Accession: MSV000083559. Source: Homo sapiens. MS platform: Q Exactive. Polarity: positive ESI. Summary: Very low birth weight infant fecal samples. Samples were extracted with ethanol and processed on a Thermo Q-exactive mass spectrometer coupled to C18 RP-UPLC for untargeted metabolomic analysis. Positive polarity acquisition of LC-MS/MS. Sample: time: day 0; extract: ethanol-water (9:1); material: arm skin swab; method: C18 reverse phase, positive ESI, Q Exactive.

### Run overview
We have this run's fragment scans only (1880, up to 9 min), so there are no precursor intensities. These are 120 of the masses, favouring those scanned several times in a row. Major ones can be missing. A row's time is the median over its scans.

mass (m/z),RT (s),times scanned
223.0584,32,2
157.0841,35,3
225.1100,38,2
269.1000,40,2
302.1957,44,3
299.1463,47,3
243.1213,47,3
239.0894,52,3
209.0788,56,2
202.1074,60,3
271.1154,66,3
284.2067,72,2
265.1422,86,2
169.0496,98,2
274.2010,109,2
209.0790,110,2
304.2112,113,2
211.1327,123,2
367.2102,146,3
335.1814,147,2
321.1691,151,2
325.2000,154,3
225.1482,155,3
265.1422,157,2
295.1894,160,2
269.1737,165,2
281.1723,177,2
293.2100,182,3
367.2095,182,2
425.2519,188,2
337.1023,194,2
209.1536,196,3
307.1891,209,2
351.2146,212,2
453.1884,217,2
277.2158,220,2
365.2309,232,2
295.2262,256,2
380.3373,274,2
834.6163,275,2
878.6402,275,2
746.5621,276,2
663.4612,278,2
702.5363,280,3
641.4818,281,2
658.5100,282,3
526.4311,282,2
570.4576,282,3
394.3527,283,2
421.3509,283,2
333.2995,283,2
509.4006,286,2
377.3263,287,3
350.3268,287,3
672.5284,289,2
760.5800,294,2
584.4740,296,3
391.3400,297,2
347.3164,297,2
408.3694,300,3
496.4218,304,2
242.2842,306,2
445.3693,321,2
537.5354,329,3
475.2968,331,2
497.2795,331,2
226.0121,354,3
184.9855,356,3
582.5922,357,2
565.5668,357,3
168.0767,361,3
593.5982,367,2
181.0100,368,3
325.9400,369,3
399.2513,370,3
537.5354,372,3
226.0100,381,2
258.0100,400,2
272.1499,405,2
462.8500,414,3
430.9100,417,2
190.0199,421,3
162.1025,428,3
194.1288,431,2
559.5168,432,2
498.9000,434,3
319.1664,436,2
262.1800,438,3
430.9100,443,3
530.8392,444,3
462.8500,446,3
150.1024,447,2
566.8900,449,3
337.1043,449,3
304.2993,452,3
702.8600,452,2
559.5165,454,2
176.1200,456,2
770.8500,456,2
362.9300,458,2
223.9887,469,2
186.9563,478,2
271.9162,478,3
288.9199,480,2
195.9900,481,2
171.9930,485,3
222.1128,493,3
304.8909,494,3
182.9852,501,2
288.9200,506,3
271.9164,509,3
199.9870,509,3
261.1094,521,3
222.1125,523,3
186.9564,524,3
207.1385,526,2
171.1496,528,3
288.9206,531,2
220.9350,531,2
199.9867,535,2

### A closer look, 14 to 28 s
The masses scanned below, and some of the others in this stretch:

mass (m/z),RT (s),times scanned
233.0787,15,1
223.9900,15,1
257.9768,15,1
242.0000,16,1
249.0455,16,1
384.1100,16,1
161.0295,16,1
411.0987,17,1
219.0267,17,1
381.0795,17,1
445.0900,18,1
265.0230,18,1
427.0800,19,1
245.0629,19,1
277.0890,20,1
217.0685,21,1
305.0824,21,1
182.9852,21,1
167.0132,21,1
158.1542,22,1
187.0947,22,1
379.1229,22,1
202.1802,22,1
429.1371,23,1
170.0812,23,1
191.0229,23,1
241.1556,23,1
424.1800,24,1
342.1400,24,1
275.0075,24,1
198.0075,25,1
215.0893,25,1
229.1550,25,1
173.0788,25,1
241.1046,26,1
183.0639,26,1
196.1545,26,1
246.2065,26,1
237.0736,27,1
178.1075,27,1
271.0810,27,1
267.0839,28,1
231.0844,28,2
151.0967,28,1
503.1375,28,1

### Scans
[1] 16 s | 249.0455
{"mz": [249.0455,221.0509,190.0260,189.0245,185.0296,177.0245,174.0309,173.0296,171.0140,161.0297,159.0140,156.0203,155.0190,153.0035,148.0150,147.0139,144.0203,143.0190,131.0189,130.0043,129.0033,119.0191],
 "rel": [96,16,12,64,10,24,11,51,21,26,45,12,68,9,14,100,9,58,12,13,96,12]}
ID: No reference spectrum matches. Formula candidates: C6H9N4O7+ 0.11. Mass differences fit CO to 221.0509, C2H4O2 to 189.0245.

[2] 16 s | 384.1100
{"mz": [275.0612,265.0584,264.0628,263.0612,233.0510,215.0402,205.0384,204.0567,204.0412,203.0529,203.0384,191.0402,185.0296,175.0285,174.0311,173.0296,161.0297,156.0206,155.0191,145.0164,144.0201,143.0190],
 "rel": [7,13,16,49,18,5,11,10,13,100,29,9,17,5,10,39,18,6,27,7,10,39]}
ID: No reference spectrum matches. Formula candidates: C17H22NO7S+ 0.29.

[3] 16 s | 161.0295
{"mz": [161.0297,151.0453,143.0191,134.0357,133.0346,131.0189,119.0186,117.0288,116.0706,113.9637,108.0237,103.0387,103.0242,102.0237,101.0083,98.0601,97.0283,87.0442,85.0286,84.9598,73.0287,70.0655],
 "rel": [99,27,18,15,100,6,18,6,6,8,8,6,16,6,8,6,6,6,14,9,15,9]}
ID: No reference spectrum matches. No formula scored well. Mass differences fit H2O to 143.0191, CO to 133.0346, C2H2O to 119.0186.

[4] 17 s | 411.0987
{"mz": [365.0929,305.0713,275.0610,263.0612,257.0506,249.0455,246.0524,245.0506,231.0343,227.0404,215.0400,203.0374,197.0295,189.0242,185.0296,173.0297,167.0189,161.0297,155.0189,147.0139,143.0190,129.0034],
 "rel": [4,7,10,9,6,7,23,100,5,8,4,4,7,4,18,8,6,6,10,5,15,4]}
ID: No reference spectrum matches. Formula candidates: C12H19N4O12+ 0.15.

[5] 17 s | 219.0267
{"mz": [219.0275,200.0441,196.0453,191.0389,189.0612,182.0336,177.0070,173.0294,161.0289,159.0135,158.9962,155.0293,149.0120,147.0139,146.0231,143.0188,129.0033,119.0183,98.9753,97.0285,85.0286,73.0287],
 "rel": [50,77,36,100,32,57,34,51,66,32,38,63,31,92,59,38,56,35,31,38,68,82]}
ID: Best ion formula, uncertain: C6H12KO6+. A better scan would help confirm this. Much of the strong signal is not assigned to this ion.

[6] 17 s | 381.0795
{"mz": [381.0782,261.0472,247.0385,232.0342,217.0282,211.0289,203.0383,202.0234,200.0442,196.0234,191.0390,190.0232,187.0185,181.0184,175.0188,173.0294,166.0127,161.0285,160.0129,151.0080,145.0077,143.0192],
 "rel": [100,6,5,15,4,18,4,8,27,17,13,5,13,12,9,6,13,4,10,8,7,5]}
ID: Best ion formula, uncertain: C12H22KO11+. A better scan would help confirm this.

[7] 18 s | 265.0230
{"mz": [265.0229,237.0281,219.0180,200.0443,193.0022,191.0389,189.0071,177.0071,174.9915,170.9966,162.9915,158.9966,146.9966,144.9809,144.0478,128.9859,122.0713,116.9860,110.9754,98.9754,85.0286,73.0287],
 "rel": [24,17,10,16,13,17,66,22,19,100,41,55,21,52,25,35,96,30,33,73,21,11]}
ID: Reads as calcium adduct ion (CaC7H13O8+). A better scan would help confirm this. Confidence 0.95.

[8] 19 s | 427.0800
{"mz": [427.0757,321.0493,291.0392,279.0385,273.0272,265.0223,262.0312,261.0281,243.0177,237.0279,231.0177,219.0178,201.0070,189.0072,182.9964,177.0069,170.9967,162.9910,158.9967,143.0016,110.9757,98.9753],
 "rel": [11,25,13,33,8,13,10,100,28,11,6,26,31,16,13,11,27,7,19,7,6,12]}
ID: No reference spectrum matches. Formula candidates: C17H19N2O9S+ 0.39.

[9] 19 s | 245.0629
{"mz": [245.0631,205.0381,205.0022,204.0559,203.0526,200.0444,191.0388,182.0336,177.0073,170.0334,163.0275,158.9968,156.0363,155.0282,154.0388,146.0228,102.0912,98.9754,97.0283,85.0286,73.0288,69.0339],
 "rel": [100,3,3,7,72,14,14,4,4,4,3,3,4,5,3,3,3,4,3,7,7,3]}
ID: Likely formula C8H14O7 ([M+Na]+, ion C8H14NaO7+). A better scan would help confirm this. Confidence 0.80.
Assigned peaks: 69.0339 C4H5O+ (loss of C4H9NaO6) | 73.0288 C3H5O2+ (loss of C5H9NaO5) | 85.0286 C4H5O2+ (loss of C4H9NaO5) | 97.0283 C5H5O2+ | 203.0526 C6H12NaO6+ (loss of C2H2O) | 245.0631 C8H14NaO7+ (precursor)

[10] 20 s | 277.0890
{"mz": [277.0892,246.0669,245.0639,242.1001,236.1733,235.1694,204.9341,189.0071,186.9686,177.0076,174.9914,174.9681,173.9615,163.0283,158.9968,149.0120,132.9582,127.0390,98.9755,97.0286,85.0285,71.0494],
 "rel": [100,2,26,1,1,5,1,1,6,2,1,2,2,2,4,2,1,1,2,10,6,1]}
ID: Likely metal adduct ion. Confidence 0.61.

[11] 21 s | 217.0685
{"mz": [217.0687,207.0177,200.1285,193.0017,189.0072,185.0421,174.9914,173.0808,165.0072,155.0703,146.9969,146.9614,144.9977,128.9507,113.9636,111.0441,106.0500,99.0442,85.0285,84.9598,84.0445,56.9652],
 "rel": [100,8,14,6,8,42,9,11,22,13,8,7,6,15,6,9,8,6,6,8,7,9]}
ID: Composition C7H14NaO6+; not identified further. A better scan would help confirm this.

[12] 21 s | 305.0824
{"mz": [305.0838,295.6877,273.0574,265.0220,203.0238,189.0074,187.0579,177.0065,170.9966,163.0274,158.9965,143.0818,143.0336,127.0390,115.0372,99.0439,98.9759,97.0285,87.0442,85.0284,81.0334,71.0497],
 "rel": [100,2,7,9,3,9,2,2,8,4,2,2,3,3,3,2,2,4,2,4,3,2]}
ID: Best ion formula, uncertain: C10H18NaO9+. A better scan would help confirm this.

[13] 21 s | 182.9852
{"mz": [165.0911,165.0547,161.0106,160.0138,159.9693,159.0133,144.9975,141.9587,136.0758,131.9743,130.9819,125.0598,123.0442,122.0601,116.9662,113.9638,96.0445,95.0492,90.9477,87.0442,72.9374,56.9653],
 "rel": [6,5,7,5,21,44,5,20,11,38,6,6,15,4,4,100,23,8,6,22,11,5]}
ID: Reads as iron adduct ion (FeC5H7N2O2+). Confidence 0.93.

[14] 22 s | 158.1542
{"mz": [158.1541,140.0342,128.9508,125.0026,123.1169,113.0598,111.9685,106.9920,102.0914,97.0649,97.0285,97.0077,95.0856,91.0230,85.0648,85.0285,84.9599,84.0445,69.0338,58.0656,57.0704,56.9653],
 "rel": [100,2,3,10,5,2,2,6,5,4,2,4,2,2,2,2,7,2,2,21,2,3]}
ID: Likely formula C9H19NO ([M+H]+, ion C9H20NO+).

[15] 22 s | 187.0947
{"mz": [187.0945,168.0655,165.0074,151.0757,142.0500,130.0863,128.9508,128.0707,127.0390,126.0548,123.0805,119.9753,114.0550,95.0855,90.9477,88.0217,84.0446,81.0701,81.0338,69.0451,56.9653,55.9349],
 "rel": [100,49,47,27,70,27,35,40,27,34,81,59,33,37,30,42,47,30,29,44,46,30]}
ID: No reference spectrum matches. No formula scored well. Fragments with one fitting formula: 142.0500 C6H8NO3+, 114.0550 C5H8NO2+, 95.0855 C7H11+, 81.0701 C6H9+, 69.0451 C3H5N2+.

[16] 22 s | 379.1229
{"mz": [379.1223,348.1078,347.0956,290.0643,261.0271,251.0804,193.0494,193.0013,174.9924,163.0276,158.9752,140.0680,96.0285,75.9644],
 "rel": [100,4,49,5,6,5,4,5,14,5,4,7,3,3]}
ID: Likely formula C13H24O11 ([M+Na]+, ion C13H24NaO11+). A better scan would help confirm this. Confidence 0.71.
Assigned peaks: 193.0494 C10H9O4+ | 347.0956 C12H20NaO10+ (loss of CH4O) | 379.1223 C13H24NaO11+ (precursor)

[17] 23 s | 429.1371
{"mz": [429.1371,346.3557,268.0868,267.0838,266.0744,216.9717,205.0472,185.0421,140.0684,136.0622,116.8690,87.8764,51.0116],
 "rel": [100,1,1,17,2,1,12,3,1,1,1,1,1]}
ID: [M+Na]+ of C17H26O11; a weak lead is COc1cc(C(O)C(O)CO)cc(OC)c1OC1OC(CO)C(O)C(O)C1O or something close to it. Confidence 0.69. Likely class: Organooxygen compounds.
Assigned peaks: 185.0421 C6H10NaO5+ | 205.0472 C9H10NaO4+ | 267.0838 C11H16NaO6+ (loss of C6H10O5) | 429.1371 C17H26NaO11+ (precursor)

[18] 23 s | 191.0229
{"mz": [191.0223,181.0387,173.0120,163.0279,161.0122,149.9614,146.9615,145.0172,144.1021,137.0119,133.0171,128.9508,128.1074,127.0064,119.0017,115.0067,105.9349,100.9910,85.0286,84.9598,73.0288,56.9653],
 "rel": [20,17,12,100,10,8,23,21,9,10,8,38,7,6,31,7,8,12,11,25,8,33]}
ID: Reads as calcium adduct ion (CaC5H11O5+). Confidence 0.58.

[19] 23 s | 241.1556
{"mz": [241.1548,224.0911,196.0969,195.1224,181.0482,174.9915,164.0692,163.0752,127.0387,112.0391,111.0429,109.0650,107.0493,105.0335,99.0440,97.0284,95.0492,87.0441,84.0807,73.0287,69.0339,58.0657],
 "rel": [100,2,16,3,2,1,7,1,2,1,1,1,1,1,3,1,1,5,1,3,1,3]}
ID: Best ion formula, uncertain: C12H21N2O3+. Confidence 0.63.
Assigned peaks: 58.0657 C3H8N+ (loss of C9H13NO3) | 69.0339 C4H5O+ (loss of C8H16N2O2) | 73.0287 C3H5O2+ (loss of C9H16N2O) | 84.0807 C5H10N+ (loss of C7H11NO3) | 87.0441 C4H7O2+ (loss of C8H14N2O) | 95.0492 C6H7O+ (loss of C6H14N2O2) | 97.0284 C5H5O2+ (loss of C7H16N2O) | 99.0440 C5H7O2+ (loss of C7H14N2O) | 105.0335 C7H5O+ | 107.0493 C7H7O+ (loss of C5H14N2O2) | 109.0650 C7H9O+ (loss of C5H12N2O2) | 112.0391 C5H6NO2+ (loss of C7H15NO) | 127.0387 C6H7O3+ (loss of C6H14N2) | 163.0752 C10H11O2+ | 196.0969 C10H14NO3+ (loss of C2H7N) | 241.1548 C12H21N2O3+ (precursor)

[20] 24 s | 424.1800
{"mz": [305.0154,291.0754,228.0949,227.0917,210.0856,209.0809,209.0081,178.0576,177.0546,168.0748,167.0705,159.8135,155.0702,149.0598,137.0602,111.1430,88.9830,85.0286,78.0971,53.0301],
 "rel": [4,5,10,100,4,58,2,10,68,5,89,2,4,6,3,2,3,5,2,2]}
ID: Comes out with scan 17, and the two masses fit one molecule, C17H26O11, as [M+Na]+ there and [M+NH4]+ here. So this ion is probably C17H30NO11+.
Assigned peaks: 85.0286 C4H5O2+ | 149.0598 C9H9O2+ | 167.0705 C9H11O3+ | 177.0546 C10H9O3+ | 209.0809 C11H13O4+ | 227.0917 C11H15O5+ (loss of C6H15NO6)
Structure candidates for C17H26O11 [M+NH4]+, most likely first: 0.15 COc1cc(C(O)C(O)CO)cc(OC)c1OC1OC(CO)C(O)C(O)C1O | 0.13 COc1cc(C(O)C(CO)OC2OC(CO)C(O)C(O)C2O)cc(OC)c1O | 0.12 COc1cc(C(OC2OC(CO)C(O)C(O)C2O)C(O)CO)cc(OC)c1O | 0.03 COc1cc(C(O)C(O)COC2OC(CO)C(O)C(O)C2O)cc(OC)c1O | 0.57 not listed

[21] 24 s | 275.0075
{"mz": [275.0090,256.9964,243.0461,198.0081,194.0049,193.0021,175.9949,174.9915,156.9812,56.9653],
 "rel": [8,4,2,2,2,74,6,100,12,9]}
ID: Likely metal adduct ion. Confidence 0.89.

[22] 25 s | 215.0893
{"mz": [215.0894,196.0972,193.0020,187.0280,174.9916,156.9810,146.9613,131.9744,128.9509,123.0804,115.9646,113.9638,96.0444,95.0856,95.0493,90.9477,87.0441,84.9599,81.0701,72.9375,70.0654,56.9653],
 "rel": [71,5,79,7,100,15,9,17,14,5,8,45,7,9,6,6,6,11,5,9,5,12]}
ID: Best ion formula, uncertain: C8H16NaO5+. Another ion of the same compound would help confirm this. Much of the strong signal is not assigned to this ion.

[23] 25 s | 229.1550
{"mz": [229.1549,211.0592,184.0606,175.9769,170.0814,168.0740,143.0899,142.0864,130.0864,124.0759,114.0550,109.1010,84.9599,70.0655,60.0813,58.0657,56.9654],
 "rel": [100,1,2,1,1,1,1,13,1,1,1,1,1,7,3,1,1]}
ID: [M]+ of C11H21N2O3; best candidate, uncertain: Tmap, CC(C(=O)N1CCCC1C(=O)[O-])[N+](C)(C)C. Confidence 0.69.
Assigned peaks: 58.0657 C3H8N+ (loss of C8H13NO3) | 60.0813 C3H10N+ (loss of C8H11NO3) | 70.0655 C4H8N+ (loss of C7H13NO3) | 109.1010 C8H13+ (loss of C3H8N2O3) | 114.0550 C5H8NO2+ (loss of C6H13NO) | 124.0759 C7H10NO+ (loss of C4H11NO2) | 130.0864 C6H12NO2+ (loss of C5H9NO) | 142.0864 C7H12NO2+ (loss of C4H9NO) | 170.0814 C8H12NO3+ (loss of C3H9N) | 229.1549 C11H21N2O3+ (precursor)
Structure candidates for C11H20N2O3 [M]+, most likely first: 0.69 Tmap, CC(C(=O)N1CCCC1C(=O)[O-])[N+](C)(C)C | 0.31 not listed

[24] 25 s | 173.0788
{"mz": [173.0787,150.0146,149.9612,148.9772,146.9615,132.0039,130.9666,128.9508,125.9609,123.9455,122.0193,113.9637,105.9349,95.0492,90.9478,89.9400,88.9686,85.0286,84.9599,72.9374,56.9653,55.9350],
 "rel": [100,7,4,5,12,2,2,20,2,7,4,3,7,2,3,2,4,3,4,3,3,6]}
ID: Best ion formula, uncertain: C6H14NaO4+. A better scan would help confirm this.

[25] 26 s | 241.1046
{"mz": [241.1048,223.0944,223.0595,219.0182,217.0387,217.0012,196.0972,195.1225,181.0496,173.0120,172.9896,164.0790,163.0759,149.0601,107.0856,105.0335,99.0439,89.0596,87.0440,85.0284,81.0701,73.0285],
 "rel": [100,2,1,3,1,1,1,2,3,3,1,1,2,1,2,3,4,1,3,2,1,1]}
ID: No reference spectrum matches. No formula scored well. Mass differences fit H2O to 223.0944. Fragments with one fitting formula: 89.0596 C4H9O2+, 87.0440 C4H7O2+, 85.0284 C4H5O2+, 81.0701 C6H9+, 73.0285 C3H5O2+.

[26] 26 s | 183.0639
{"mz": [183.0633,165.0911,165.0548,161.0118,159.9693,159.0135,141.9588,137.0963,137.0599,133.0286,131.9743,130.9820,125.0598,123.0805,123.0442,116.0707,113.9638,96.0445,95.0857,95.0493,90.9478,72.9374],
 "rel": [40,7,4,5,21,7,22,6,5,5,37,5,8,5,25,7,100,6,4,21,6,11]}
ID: Likely formula C9H10O4 ([M+H]+, ion C9H11O4+). Much of the strong signal is not assigned to this ion.

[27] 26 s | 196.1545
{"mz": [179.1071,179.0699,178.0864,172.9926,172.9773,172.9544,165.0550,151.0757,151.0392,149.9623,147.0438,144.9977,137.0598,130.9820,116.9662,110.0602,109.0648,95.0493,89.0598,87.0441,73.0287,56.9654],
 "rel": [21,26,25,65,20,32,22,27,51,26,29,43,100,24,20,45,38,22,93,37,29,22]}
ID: Best ion formula, uncertain: C8H22NO4+. Much of the strong signal is not assigned to this ion.

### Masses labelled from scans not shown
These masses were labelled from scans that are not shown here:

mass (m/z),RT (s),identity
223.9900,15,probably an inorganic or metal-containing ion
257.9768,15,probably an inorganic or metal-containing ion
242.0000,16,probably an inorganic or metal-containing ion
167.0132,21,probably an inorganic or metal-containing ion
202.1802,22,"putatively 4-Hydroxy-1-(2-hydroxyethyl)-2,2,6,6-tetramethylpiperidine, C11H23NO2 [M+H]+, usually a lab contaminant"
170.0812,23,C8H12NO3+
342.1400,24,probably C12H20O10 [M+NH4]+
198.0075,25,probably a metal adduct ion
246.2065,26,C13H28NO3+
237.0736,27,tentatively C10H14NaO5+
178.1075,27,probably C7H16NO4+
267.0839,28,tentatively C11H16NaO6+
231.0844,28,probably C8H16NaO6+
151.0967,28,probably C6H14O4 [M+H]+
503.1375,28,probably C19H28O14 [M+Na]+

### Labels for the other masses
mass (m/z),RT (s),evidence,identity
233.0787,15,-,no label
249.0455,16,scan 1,no label
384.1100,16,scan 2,no label
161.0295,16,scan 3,no label
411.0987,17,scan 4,no label
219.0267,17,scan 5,tentatively C6H12KO6+ (the spectrum may be mixed)
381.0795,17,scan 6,tentatively C12H22KO11+
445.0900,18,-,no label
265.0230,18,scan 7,probably a calcium adduct ion
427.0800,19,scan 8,no label
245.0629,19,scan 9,probably C8H14O7 [M+Na]+
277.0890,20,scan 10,probably a metal adduct ion
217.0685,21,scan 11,probably C7H14NaO6+
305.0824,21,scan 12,tentatively C10H18NaO9+
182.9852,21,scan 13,probably an iron adduct ion
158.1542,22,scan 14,probably C9H19NO [M+H]+
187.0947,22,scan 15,no label
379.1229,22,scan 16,probably C13H24O11 [M+Na]+
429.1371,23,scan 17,"tentatively COc1cc(C(O)C(O)CO)cc(OC)c1OC1OC(CO)C(O)C(O)C1O or an isomer, C17H26O11 [M+Na]+"
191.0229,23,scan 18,probably a calcium adduct ion
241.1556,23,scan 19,tentatively C12H21N2O3+
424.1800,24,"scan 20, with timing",probably [M+NH4]+ of the molecule that gives 429.1371 (C17H26O11)
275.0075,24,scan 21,probably a metal adduct ion
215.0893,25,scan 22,tentatively C8H16NaO5+ (the spectrum may be mixed)
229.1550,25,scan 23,"tentatively Tmap, C11H21N2O3 [M]+"
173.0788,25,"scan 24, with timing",probably [M+Na]+ of the molecule that gives 151.0967 (C6H14O4)
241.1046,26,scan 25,no label
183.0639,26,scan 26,probably C9H10O4 [M+H]+ (the spectrum may be mixed)
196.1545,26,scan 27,tentatively C8H22NO4+ (the spectrum may be mixed)
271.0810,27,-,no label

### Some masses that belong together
- At 23 s, 2 masses probably come from one molecule, tentatively COc1cc(C(O)C(O)CO)cc(OC)c1OC1OC(CO)C(O)C(O)C1O or an isomer (C17H26O11): 429.1371 [M+Na]+ and 424.1800 [M+NH4]+.
- At 28 s, 2 masses probably come from one molecule, C6H14O4: 151.0967 [M+H]+ and 173.0788 [M+Na]+.